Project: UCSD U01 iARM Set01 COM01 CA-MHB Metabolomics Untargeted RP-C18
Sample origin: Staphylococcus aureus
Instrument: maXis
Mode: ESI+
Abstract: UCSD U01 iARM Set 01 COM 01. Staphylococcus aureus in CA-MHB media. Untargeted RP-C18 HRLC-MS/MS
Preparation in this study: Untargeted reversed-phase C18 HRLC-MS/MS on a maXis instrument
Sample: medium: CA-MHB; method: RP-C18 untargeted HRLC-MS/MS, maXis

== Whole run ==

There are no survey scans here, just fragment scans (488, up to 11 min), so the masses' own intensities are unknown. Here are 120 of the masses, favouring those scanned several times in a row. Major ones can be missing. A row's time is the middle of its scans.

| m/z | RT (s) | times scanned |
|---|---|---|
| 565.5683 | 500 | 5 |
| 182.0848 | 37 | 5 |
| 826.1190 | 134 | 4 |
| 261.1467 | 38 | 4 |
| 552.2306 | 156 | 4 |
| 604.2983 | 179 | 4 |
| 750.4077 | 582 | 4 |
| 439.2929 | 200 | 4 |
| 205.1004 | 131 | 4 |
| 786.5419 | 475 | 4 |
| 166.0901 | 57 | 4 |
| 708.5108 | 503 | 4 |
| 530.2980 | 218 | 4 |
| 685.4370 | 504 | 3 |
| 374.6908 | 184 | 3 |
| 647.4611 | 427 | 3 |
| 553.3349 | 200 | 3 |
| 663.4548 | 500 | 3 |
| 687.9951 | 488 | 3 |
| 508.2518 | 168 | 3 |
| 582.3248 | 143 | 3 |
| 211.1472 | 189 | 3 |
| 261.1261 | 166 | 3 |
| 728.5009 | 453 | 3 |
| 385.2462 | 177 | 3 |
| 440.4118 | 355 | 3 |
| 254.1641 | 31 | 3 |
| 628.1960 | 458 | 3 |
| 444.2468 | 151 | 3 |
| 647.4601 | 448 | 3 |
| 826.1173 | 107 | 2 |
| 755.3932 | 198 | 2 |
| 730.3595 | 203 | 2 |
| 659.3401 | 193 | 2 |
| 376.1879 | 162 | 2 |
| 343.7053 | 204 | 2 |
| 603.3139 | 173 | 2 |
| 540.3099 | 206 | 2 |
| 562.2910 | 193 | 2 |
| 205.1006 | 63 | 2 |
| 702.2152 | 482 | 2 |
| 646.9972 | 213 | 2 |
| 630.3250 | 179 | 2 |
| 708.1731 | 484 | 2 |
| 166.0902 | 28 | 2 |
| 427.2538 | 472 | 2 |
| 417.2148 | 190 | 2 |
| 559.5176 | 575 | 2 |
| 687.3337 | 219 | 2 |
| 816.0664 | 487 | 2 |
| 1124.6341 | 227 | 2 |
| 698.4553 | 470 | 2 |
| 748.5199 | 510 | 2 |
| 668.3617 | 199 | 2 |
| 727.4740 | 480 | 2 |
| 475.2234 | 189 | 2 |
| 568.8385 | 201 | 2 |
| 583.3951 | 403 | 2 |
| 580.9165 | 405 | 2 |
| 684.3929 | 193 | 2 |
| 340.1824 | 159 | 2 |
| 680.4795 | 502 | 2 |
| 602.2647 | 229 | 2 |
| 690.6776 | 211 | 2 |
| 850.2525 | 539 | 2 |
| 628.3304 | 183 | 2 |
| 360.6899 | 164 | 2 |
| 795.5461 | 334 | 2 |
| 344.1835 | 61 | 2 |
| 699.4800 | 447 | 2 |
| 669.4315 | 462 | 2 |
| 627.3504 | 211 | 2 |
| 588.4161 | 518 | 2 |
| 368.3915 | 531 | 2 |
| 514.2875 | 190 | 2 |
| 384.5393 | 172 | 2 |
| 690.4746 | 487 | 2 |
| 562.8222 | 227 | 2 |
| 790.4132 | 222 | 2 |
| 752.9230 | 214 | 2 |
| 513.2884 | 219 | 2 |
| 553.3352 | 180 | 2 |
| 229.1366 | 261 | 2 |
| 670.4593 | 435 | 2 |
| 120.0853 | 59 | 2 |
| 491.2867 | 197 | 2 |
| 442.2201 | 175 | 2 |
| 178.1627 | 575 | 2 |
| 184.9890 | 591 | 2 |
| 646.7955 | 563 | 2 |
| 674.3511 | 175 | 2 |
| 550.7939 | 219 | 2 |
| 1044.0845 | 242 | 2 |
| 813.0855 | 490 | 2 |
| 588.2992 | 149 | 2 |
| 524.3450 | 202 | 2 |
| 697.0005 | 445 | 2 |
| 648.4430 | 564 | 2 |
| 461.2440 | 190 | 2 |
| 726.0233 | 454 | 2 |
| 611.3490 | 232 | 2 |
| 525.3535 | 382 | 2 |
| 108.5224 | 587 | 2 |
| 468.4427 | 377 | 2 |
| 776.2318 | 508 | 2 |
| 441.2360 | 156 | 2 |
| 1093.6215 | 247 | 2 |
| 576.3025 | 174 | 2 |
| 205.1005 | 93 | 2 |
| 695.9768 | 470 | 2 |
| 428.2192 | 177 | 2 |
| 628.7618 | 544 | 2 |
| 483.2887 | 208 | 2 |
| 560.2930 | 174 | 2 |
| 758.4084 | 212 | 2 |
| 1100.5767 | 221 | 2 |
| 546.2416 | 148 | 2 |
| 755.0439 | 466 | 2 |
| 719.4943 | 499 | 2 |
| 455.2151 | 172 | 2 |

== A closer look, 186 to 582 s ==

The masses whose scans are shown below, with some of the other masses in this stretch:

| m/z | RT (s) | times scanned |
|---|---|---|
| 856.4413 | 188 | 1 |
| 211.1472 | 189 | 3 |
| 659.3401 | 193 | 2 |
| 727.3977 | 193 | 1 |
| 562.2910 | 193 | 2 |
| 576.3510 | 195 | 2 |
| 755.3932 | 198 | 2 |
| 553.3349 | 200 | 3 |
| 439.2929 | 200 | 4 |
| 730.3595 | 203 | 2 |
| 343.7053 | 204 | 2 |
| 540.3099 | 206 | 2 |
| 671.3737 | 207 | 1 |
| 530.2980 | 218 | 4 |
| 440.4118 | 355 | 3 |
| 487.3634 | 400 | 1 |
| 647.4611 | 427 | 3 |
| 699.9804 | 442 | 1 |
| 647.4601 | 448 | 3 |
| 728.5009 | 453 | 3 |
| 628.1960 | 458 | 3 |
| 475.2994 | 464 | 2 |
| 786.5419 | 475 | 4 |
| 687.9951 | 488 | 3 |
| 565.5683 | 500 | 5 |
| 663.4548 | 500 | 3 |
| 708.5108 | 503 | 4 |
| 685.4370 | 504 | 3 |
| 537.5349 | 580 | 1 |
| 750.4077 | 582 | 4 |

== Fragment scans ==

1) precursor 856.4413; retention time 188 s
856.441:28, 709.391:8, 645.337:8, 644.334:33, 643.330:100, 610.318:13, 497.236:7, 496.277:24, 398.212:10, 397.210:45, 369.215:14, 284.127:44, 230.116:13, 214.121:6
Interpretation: Likely formula C37H61N9O14 ([M+H]+, ion C37H62N9O14+). Likely class: Carboxylic acids and derivatives.
Candidates for C37H61N9O14 [M+H]+, with the chance of each:
0.07 CCC(C)C(NC(=O)C(CCC(=O)O)NC(=O)CNC(=O)C1CCCN1C(=O)C(NC(=O)C(N)CC(N)=O)C(C)C)C(=O)NC(C(=O)NC(CCC(=O)O)C(=O)O)C(C)C (in silico)
0.04 CC(C)CC(NC(=O)C(CCC(=O)O)NC(=O)CNC(=O)C1CCCN1C(=O)C(NC(=O)C(N)CC(N)=O)C(C)C)C(=O)NC(C(=O)NC(CCC(=O)O)C(=O)O)C(C)C (in silico)
0.89 none of these

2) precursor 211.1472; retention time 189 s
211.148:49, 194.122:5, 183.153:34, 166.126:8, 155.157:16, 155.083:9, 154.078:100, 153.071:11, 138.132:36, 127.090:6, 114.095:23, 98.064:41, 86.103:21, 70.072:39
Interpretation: Ion formula probably C16H19+. May be an in-source fragment.

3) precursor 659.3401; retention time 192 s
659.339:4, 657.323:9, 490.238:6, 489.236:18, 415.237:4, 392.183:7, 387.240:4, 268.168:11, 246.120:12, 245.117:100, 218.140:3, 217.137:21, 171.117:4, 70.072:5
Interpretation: [M+H]+ of C32H46N6O9; probably CC(NC(=O)C(N)C(C)C)C(=O)N1CCCC1C(=O)NC(Cc1ccccc1)C(=O)N1CCCC1C(=O)NC(CCC(=O)O)C(=O)O or a near isomer. Likely class: Carboxylic acids and derivatives.
Peak formulas, by exact mass:
171.117 = C13H15+
659.339 = precursor

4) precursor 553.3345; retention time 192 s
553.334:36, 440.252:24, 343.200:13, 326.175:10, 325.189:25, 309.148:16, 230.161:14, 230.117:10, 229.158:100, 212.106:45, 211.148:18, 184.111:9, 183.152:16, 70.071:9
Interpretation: Likely formula C26H44N6O7 ([M+H]+, ion C26H45N6O7+).
Peak formulas, by exact mass:
184.111 = C13H14N+
211.148 = C16H19+
212.106 = C14H14NO+
229.158 = C16H21O+
325.189 = C15H25N4O4+
553.334 = precursor

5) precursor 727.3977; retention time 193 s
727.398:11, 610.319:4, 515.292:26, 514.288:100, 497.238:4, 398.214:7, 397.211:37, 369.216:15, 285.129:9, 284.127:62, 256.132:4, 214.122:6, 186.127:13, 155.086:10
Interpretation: Ion formula probably C32H55N8O11+.
Peak formulas, by exact mass:
155.086 = C12H11+
186.127 = C13H16N+
727.398 = precursor

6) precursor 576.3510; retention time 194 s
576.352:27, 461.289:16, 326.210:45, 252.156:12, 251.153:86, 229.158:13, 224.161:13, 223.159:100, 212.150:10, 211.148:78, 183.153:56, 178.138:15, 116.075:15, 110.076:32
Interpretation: Likely formula C28H45N7O6 ([M+H]+, ion C28H46N7O6+).

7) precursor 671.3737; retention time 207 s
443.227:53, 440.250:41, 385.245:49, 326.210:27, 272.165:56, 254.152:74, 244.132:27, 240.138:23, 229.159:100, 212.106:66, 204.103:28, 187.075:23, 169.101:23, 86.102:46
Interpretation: No annotation.

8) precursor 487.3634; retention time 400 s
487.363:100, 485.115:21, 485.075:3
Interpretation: Ion formula probably C25H52NaO7+. Another ion of the same compound would help confirm this.

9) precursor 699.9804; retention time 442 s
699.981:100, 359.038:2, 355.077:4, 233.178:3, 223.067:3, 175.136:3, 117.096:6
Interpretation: C18H21BrFKN5O16+ fits the precursor's mass; [M+K]+ of C18H21BrFN5O16. Structure not assigned.
Peak formulas, by exact mass:
175.136 = C7H16FN4+
699.981 = precursor

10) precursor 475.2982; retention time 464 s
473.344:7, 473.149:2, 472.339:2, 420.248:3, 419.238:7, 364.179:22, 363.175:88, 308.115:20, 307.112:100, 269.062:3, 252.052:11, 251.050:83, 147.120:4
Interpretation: Likely formula C28H43O4P ([M+H]+, ion C28H44O4P+). Likely class: Organic phosphoric acids and derivatives.
Peak formulas, by exact mass:
307.112 = C16H20O4P+
363.175 = C20H28O4P+
419.238 = C24H36O4P+ loss of C4H8

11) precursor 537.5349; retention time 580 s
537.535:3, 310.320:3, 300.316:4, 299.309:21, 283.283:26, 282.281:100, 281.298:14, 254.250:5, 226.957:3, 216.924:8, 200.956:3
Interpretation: Ranked ion formulas (unconfirmed): C34H69N2O2+, score 0.10.

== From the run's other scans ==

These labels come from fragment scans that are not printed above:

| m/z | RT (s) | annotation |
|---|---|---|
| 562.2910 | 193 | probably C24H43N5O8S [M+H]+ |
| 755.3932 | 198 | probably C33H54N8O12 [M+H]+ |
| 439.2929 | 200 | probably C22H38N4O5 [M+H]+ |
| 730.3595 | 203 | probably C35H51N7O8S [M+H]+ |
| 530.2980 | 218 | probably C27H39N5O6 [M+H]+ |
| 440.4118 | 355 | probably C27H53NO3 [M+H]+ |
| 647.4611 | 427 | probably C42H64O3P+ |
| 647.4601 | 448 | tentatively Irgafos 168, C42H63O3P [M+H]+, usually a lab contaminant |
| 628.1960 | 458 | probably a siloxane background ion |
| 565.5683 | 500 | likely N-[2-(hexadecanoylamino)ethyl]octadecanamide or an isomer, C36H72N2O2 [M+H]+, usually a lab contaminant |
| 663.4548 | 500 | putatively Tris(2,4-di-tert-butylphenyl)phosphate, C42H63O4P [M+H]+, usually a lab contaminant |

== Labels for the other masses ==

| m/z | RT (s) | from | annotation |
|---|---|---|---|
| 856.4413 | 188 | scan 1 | probably C37H61N9O14 [M+H]+ |
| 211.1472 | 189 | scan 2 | tentatively C16H19+ |
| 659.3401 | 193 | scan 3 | likely CC(NC(=O)C(N)C(C)C)C(=O)N1CCCC1C(=O)NC(Cc1ccccc1)C(=O)N1CCCC1C(=O)NC(CCC(=O)O)C(=O)O or an isomer, C32H46N6O9 [M+H]+ |
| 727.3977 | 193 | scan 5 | tentatively C32H55N8O11+ |
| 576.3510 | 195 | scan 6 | probably C28H45N7O6 [M+H]+ |
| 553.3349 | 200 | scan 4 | probably C26H44N6O7 [M+H]+ |
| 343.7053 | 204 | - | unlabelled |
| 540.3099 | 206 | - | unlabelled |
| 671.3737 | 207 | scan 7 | unlabelled |
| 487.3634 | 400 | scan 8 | tentatively C25H52NaO7+ |
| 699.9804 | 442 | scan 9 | probably C18H21BrFN5O16 [M+K]+ |
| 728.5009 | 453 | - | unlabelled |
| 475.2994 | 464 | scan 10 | probably C28H43O4P [M+H]+ |
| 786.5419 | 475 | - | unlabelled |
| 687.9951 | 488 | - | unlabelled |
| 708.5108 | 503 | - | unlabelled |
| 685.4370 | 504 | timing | probably [M+Na]+ of the molecule that gives 663.4548 (putatively Tris(2,4-di-tert-butylphenyl)phosphate), usually a lab contaminant |
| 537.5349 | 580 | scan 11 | unlabelled |
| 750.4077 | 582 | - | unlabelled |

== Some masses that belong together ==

- At 500 s, 2 masses probably come from one molecule, putatively Tris(2,4-di-tert-butylphenyl)phosphate (C42H63O4P), usually a lab contaminant: 663.4548 [M+H]+ and 685.4370 [M+Na]+.